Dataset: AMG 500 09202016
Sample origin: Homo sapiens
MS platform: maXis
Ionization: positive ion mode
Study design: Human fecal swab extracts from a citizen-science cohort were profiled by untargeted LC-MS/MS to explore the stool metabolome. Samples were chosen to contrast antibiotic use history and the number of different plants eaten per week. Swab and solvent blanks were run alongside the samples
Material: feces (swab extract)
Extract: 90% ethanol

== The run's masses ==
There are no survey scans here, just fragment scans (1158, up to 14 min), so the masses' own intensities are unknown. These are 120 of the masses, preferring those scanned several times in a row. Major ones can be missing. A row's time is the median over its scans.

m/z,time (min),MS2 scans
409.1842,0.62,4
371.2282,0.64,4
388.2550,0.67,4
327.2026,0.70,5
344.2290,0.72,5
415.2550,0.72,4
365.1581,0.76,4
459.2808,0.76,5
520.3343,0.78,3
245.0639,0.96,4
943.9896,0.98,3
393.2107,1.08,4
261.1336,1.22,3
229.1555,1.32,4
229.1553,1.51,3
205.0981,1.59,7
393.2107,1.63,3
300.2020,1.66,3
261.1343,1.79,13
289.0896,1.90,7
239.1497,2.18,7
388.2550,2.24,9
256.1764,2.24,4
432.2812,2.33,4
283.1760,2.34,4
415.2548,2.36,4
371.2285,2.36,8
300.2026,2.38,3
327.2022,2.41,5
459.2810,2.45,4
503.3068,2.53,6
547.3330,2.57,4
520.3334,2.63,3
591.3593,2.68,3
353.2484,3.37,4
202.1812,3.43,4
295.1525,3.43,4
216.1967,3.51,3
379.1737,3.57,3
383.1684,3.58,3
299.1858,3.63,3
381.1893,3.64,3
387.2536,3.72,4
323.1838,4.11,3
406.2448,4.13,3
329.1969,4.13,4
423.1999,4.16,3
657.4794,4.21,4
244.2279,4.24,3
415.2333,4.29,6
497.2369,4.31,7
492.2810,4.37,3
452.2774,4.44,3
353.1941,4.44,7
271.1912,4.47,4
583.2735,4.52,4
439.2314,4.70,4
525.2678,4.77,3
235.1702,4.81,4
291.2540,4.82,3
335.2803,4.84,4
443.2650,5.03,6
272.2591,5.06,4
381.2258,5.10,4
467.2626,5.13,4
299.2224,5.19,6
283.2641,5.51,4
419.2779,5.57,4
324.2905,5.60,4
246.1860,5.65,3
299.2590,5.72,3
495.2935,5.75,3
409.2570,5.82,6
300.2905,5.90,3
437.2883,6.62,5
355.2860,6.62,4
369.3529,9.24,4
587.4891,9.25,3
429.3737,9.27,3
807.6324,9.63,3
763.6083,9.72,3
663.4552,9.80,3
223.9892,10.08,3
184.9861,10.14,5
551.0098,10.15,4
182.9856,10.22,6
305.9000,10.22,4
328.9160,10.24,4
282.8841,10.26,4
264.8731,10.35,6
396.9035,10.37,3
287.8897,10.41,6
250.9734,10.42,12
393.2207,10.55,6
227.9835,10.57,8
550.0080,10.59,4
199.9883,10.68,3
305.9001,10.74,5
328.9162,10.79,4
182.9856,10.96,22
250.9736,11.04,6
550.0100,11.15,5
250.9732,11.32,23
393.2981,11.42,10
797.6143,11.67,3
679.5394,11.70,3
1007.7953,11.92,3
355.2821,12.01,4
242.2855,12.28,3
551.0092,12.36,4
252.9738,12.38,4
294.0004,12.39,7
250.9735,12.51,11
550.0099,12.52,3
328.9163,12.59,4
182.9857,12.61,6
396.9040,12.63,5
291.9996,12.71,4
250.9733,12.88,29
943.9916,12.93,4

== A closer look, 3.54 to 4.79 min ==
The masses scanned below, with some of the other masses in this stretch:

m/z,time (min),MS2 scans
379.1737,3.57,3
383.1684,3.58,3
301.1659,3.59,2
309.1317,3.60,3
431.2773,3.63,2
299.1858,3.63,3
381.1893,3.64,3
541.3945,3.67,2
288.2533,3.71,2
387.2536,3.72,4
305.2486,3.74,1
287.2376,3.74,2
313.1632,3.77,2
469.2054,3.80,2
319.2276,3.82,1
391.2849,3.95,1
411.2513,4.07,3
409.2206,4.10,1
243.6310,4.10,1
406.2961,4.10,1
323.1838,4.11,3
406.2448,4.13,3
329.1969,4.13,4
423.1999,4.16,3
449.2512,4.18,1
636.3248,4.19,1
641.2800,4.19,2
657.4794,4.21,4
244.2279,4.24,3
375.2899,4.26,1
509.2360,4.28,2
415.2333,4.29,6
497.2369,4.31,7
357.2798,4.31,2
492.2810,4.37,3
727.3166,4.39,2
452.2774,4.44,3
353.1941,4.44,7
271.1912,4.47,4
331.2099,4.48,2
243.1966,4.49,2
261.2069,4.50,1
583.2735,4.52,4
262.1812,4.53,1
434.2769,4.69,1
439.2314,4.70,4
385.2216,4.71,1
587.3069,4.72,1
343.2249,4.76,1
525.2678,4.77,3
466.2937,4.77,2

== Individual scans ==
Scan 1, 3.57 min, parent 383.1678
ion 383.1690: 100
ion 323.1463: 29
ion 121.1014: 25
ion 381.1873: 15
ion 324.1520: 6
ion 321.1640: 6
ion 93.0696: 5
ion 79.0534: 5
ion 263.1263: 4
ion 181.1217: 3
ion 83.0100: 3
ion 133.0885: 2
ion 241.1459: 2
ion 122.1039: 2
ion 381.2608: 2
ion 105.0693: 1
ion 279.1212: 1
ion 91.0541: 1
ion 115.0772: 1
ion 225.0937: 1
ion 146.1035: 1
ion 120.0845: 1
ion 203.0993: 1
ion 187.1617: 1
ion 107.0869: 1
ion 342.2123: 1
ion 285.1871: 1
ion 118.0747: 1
C17H28NaO8+; most likely C17H28O8 as [M+Na]+. No structure assigned.
Ranked candidates for C17H28O8 [M+Na]+: 4,6,8-triacetyloxynonan-2-yl acetate, CC(=O)OC(C)CC(CC(CC(C)OC(C)=O)OC(C)=O)OC(C)=O (0.24) | [5-acetyloxy-3,3-bis(2-acetyloxyethyl)pentyl] acetate, CC(=O)OCCC(CCOC(C)=O)(CCOC(C)=O)CCOC(C)=O (0.23) | [(2R,3R,4R,5S)-3,4,5-triacetyloxynonan-2-yl] acetate, CCCCC(OC(C)=O)C(OC(C)=O)C(OC(C)=O)C(C)OC(C)=O (0.08) | not listed (0.45)
Peaks: 83.0100: C2H4NaO2+ | 91.0541: C7H7+ | 93.0696: C7H9+ | 105.0693: C8H9+ | 121.1014: C9H13+ | 263.1263: C13H20NaO4+ | 279.1212: C13H20NaO5+ | 323.1463: C15H24NaO6+ (loss of C2H4O2) | 383.1690: C17H28NaO8+ (precursor)

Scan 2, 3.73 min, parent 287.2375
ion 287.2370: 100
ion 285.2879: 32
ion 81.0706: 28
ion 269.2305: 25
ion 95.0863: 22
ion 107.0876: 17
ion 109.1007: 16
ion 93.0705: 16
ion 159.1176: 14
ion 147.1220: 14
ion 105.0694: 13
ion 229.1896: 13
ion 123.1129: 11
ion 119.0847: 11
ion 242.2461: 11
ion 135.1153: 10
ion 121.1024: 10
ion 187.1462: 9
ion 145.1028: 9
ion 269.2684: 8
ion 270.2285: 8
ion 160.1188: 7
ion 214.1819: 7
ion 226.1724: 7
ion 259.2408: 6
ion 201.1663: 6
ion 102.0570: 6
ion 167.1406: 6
The ion is C20H31O+.

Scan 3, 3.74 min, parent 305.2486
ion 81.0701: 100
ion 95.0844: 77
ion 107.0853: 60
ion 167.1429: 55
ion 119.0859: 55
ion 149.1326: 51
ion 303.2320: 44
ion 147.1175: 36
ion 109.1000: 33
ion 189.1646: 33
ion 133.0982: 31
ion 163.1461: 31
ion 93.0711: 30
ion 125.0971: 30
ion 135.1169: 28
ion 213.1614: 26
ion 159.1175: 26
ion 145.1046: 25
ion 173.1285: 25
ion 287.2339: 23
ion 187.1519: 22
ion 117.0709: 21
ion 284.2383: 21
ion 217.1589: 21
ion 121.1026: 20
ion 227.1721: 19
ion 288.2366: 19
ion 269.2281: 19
The ion is C20H33O2+.

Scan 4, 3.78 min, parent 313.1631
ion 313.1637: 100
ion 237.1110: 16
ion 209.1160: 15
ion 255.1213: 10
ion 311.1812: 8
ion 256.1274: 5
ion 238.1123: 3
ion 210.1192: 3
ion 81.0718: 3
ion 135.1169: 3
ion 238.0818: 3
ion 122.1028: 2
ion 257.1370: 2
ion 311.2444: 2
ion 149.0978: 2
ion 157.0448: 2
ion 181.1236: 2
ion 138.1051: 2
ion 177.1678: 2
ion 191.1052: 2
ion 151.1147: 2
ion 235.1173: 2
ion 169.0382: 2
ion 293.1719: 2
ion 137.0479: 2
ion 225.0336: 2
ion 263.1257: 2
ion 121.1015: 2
Ion formula probably C14H26NaO6+.
Peaks: 121.1015: C9H13+ | 135.1169: C10H15+ | 181.1236: C11H17O2+ | 191.1052: C10H16NaO2+ | 209.1160: C10H18NaO3+ | 237.1110: C11H18NaO4+ (loss of C3H8O2) | 255.1213: C11H20NaO5+ (loss of C3H6O) | 257.1370: C11H22NaO5+ (loss of C3H4O) | 313.1637: C14H26NaO6+ (precursor)

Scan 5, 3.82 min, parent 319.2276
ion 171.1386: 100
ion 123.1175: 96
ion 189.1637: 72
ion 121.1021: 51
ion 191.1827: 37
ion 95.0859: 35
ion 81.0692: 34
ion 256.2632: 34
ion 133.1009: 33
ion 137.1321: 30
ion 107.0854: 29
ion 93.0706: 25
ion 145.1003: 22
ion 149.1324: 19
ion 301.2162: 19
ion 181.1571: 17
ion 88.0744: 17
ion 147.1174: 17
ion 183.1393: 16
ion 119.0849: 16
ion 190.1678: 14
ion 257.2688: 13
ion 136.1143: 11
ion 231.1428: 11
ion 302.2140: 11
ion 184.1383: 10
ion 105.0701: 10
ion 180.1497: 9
The ion is C20H31O3+.
Ranked candidates for C20H30O3 [M+H]+: Coronarin D, C=C1CCC2C(C)(C)CCCC2(C)C1CC=C1CC(O)OC1=O (0.10) | Galanolactone, CC1(C)CCCC2(C)C1CCC1(CO1)C2CC=C1CCOC1=O (0.09) | C=C1CCC2C(C)(CO)CCCC2(C)C1CCC1=CCOC1=O (0.05) | not listed (0.76)
Peaks: 81.0692: C6H9+ | 93.0706: C7H9+ | 95.0859: C7H11+ | 105.0701: C8H9+ | 107.0854: C8H11+ | 119.0849: C9H11+ | 121.1021: C9H13+ | 123.1175: C9H15+ | 133.1009: C10H13+ | 137.1321: C10H17+ | 147.1174: C11H15+ | 149.1324: C11H17+ | 171.1386: C10H19O2+ | 183.1393: C11H19O2+ | 189.1637: C14H21+ | 301.2162: C20H29O2+ (loss of H2O)

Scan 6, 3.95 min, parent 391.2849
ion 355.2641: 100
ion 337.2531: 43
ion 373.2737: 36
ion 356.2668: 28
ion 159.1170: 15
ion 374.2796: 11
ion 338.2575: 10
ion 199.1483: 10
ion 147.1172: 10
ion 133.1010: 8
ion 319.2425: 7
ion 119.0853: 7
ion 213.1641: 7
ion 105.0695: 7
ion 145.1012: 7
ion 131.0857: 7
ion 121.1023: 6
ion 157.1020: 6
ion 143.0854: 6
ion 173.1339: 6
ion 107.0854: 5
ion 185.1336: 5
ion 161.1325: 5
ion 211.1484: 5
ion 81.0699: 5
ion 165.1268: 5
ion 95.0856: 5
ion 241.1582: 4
[M+H-H2O]+, C24H40O5, C12C(O)CC3CC(O)CCC3(C)C1CC(O)C1(C)C(C(C)CCC(=O)O)CCC21, cholic acid [level 2] The isomer Muricholic acid (CC(CCC(=O)O)C1CCC2C3C(O)C(O)C4CC(O)CCC4(C)C3CCC12C) fits about as well.
Peaks: 95.0856: C7H11+ | 105.0695: C8H9+ | 107.0854: C8H11+ | 119.0853: C9H11+ | 121.1023: C9H13+ | 131.0857: C10H11+ | 133.1010: C10H13+ | 143.0854: C11H11+ | 145.1012: C11H13+ | 147.1172: C11H15+ | 157.1020: C12H13+ | 159.1170: C12H15+ | 161.1325: C12H17+ | 173.1339: C13H17+ | 185.1336: C14H17+ | 199.1483: C15H19+ | 211.1484: C16H19+ | 213.1641: C16H21+ | 319.2425: C24H31+ | 337.2531: C24H33O+ (loss of 3 H2O) | 355.2641: C24H35O2+ (loss of 2 H2O) | 373.2737: C24H37O3+ (loss of H2O)

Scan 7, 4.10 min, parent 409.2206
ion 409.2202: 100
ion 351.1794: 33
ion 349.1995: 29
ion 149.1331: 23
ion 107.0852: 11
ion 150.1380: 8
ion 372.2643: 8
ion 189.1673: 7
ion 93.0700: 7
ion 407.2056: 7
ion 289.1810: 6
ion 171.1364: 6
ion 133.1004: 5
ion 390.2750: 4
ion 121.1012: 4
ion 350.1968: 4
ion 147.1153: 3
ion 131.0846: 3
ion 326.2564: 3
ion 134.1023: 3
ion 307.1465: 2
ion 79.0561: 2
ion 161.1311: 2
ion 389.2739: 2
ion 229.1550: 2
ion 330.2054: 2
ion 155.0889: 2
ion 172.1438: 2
C20H34NaO7+; most likely C20H34O7 as [M+Na]+. No structure assigned.
Peaks: 93.0700: C7H9+ | 107.0852: C8H11+ | 121.1012: C9H13+ | 149.1331: C11H17+ | 289.1810: C18H25O3+ | 349.1995: C18H30NaO5+ (loss of C2H4O2) | 351.1794: C17H28NaO6+ (loss of C3H6O) | 409.2202: C20H34NaO7+ (precursor)

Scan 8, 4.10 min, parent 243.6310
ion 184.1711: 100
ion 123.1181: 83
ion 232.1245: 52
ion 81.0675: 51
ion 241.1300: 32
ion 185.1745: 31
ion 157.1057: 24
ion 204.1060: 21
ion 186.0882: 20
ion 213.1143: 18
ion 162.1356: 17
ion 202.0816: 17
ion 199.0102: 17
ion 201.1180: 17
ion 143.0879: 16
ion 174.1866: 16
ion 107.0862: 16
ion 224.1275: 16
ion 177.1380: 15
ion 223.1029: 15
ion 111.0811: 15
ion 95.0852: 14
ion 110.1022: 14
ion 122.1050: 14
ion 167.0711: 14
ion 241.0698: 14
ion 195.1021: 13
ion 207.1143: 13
No annotation.

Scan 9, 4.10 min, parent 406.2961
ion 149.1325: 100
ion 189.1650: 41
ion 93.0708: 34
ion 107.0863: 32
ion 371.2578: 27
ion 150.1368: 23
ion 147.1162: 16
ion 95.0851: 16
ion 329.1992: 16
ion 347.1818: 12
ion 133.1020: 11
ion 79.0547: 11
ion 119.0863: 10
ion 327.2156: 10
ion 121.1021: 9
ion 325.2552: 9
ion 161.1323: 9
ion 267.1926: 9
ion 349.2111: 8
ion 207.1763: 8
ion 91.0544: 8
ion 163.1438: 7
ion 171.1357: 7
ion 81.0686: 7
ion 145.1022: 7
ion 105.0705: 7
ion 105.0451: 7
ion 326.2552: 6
C24H40NO4+; most likely C24H36O4 as [M+NH4]+. No structure assigned.
Ranked candidates for C24H36O4 [M+NH4]+: 3,12-Diketocholanic acid, CC(CCC(=O)O)C1CCC2C3CCC4CC(=O)CCC4(C)C3CC(=O)C12C (0.37) | 3,7-Diketocholanic acid, CC(CCC(=O)O)C1CCC2C3C(=O)CC4CC(=O)CCC4(C)C3CCC12C (0.04) | 3beta-Hydroxy-11-oxo-5beta-chol-8-en-24-oic Acid, CC(CCC(=O)O)C1CCC2C3=C(C(=O)CC21C)C1(C)CCC(O)CC1CC3 (0.04) | 7,12-Dioxo-5beta-cholan-24-oic acid, CC(CCC(=O)O)C1CCC2C3C(=O)CC4CCCCC4(C)C3CC(=O)C12C (0.03) | not listed (0.52)
Peaks: 79.0547: C6H7+ | 91.0544: C7H7+ | 93.0708: C7H9+ | 95.0851: C7H11+ | 105.0705: C8H9+ | 107.0863: C8H11+ | 119.0863: C9H11+ | 121.1021: C9H13+ | 133.1020: C10H13+ | 145.1022: C11H13+ | 149.1325: C11H17+ | 161.1323: C12H17+ | 189.1650: C14H21+ | 371.2578: C24H35O3+ (loss of H2O + NH3)

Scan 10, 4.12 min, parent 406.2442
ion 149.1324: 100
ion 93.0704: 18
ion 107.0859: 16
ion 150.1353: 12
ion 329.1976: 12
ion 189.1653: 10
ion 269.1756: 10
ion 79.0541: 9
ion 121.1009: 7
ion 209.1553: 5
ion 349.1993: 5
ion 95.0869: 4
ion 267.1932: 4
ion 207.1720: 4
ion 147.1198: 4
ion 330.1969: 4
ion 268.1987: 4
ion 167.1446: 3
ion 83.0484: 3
C19H36NO8+; most likely C19H32O8 as [M+NH4]+. No structure assigned. Class: Carboxylic acids and derivatives.
Peaks: 79.0541: C6H7+ | 93.0704: C7H9+ | 107.0859: C8H11+ | 121.1009: C9H13+ | 149.1324: C11H17+ | 269.1756: C15H25O4+ | 329.1976: C17H29O6+ (loss of C2H7NO2)

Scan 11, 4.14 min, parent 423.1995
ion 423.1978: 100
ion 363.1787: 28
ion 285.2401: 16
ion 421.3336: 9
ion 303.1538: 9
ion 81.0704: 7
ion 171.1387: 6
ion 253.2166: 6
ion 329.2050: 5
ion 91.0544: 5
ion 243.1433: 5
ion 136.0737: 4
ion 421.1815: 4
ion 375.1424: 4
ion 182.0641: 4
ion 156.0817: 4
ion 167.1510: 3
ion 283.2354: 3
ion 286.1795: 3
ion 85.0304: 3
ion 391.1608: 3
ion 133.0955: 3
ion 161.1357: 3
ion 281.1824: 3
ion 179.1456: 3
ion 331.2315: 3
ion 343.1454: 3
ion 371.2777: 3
Ion formula probably C20H32NaO8+.

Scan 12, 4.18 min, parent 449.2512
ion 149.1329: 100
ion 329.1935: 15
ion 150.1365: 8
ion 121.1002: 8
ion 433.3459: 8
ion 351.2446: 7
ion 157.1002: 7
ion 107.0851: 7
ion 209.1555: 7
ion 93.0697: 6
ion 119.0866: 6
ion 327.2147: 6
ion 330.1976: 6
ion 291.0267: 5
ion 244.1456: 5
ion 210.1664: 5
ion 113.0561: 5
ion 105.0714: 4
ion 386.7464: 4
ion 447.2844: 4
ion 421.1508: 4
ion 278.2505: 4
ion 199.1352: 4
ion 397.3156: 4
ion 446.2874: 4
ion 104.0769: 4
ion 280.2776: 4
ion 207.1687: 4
Fragments with one fitting formula: 149.1329 C11H17+, 93.0697 C7H9+.

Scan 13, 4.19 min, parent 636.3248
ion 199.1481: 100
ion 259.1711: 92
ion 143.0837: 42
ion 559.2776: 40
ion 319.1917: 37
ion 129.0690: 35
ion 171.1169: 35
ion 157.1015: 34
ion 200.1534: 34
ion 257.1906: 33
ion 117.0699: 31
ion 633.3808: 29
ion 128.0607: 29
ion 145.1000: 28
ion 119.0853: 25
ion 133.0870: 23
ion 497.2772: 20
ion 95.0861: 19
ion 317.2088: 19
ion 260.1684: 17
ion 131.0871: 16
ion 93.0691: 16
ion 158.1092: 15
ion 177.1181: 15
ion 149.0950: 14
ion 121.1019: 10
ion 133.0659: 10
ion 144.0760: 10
Fragments with one fitting formula: 171.1169 C13H15+, 157.1015 C12H13+, 121.1019 C9H13+, 119.0853 C9H11+, 117.0699 C9H9+, 95.0861 C7H11+.

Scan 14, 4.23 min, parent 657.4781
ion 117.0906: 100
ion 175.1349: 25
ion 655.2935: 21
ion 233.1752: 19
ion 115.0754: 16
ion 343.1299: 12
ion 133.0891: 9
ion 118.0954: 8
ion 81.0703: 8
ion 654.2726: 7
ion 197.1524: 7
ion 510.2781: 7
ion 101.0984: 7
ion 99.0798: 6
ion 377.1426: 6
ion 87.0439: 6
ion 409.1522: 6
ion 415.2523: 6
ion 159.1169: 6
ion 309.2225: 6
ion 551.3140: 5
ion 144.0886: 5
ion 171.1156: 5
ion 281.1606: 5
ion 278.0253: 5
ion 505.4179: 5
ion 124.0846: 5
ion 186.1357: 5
[M+H]+ of C33H68O12, probably PPG (11), CC(O)COC(C)COC(C)COC(C)COC(C)COC(C)COC(C)COC(C)COC(C)COC(C)COC(C)CO.
Ranked candidates for C33H68O12 [M+H]+: PPG (11), CC(O)COC(C)COC(C)COC(C)COC(C)COC(C)COC(C)COC(C)COC(C)COC(C)COC(C)CO (0.82) | not listed (0.18)
Peaks: 81.0703: C6H9+ | 87.0439: C4H7O2+ | 99.0798: C6H11O+ | 115.0754: C6H11O2+ | 117.0906: C6H13O2+ | 159.1169: C12H15+ | 233.1752: C12H25O4+ | 281.1606: C12H25O7+ | 309.2225: C22H29O+

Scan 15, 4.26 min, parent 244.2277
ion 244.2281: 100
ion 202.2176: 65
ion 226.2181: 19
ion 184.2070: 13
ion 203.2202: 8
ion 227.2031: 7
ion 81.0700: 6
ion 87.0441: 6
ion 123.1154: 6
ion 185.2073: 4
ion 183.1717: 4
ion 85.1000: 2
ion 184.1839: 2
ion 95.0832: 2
C14H30NO2+; most likely C14H29NO2 as [M+H]+. No structure assigned.
Ranked candidates for C14H29NO2 [M+H]+: CCCCCCCCCCN(CCO)C(C)=O (in silico) (0.21) | not listed (0.79)
Peaks: 81.0700: C6H9+ | 87.0441: C4H7O2+ | 184.2070: C12H26N+ (loss of C2H4O2) | 202.2176: C12H28NO+ (loss of C2H2O) | 226.2181: C14H28NO+ (loss of H2O) | 244.2281: C14H30NO2+ (precursor)

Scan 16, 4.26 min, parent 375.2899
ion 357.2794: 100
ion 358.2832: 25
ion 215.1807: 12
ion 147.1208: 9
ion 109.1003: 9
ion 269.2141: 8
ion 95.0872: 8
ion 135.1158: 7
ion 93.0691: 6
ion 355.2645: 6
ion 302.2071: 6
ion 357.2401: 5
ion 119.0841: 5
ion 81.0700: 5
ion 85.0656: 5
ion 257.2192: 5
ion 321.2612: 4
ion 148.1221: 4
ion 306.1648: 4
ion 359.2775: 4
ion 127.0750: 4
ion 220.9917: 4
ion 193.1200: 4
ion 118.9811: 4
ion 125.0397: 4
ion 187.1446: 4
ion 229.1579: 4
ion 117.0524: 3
The ion is C24H39O3+.
Peaks: 81.0700: C6H9+ | 85.0656: C5H9O+ | 215.1807: C16H23+ | 357.2794: C24H37O2+ (loss of H2O)

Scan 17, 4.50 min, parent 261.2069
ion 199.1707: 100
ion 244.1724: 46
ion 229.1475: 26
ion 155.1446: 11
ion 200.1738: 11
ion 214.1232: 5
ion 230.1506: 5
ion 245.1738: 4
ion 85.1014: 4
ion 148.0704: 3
Ion formula probably C14H29O4+. This ion alone may not settle the call.
Peaks: 199.1707: C12H23O2+ (loss of C2H6O2)

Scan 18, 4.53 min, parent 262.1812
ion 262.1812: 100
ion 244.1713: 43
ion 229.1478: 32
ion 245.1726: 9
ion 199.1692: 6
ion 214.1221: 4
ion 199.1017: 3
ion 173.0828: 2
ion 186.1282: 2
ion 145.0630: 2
Ion formula probably C16H24NO2+. A better scan would help confirm this.

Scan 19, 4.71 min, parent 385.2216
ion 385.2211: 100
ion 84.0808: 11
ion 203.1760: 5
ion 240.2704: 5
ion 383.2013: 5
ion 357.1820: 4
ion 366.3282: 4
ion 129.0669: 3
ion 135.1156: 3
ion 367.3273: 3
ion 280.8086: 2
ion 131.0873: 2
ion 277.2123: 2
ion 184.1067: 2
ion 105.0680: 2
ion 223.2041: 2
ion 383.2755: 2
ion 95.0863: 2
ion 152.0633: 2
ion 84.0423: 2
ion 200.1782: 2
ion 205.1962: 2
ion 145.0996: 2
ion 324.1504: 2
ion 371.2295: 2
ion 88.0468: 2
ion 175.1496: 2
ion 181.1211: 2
Fragments with one fitting formula: 95.0863 C7H11+, 84.0808 C5H10N+.

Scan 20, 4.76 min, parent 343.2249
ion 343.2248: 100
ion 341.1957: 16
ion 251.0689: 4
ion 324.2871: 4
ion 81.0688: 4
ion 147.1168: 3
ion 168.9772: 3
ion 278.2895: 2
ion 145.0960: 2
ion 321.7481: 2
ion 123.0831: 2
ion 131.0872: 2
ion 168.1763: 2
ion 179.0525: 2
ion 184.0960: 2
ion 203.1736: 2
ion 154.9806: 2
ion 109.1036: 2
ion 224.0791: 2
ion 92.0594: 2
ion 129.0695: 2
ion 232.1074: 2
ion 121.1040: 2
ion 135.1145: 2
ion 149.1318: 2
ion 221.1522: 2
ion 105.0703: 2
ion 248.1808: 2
Ion formula probably C20H32NaO3+. This ion alone may not settle the call.

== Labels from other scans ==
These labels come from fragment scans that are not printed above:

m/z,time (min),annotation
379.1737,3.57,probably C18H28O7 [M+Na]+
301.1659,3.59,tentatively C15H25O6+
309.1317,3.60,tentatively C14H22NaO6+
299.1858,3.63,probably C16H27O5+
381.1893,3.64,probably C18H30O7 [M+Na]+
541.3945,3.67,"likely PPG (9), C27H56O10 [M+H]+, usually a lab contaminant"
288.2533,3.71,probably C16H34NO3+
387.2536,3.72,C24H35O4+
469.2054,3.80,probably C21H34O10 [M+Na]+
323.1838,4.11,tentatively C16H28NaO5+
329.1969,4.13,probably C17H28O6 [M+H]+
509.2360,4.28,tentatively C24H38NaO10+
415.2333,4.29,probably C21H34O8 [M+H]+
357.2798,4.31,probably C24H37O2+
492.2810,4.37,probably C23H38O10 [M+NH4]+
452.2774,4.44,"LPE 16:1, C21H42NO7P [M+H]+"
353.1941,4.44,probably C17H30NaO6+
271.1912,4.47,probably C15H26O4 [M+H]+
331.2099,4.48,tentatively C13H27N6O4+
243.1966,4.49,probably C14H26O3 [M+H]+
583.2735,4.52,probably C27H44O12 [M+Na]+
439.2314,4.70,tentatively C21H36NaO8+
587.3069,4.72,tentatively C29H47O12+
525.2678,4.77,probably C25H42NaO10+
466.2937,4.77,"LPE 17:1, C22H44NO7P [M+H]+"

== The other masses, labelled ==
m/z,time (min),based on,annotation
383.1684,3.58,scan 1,probably C17H28O8 [M+Na]+
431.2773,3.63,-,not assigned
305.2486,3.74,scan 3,probably C20H33O2+
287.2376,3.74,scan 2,probably C20H31O+
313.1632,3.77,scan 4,tentatively C14H26NaO6+
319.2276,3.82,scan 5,C20H31O3+
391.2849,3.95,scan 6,"putatively cholic acid or an isomer, C24H40O5 [M+H-H2O]+"
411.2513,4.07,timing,probably [M+Na]+ of the molecule that gives 406.2961 (C24H36O4)
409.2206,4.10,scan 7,probably C20H34O7 [M+Na]+
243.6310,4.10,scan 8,not assigned
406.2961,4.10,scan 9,probably C24H36O4 [M+NH4]+
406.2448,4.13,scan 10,probably C19H32O8 [M+NH4]+
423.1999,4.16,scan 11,tentatively C20H32NaO8+
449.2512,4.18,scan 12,not assigned
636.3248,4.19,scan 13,not assigned
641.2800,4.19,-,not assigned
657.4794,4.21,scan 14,"likely PPG (11), C33H68O12 [M+H]+, usually a lab contaminant"
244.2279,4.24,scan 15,probably C14H29NO2 [M+H]+
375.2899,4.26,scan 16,C24H39O3+
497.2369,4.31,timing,probably [M+Na]+ of the molecule that gives 492.2810 (C23H38O10)
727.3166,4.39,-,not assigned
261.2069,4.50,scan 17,tentatively C14H29O4+
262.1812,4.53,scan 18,tentatively C16H24NO2+
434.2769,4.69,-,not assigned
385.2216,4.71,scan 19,not assigned
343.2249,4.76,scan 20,tentatively C20H32NaO3+

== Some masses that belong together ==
- At 4.10 min, 2 masses probably come from one molecule, C24H36O4: 406.2961 [M+NH4]+ and 411.2513 [M+Na]+.
- At 4.37 min, 2 masses probably come from one molecule, C23H38O10: 492.2810 [M+NH4]+ and 497.2369 [M+Na]+.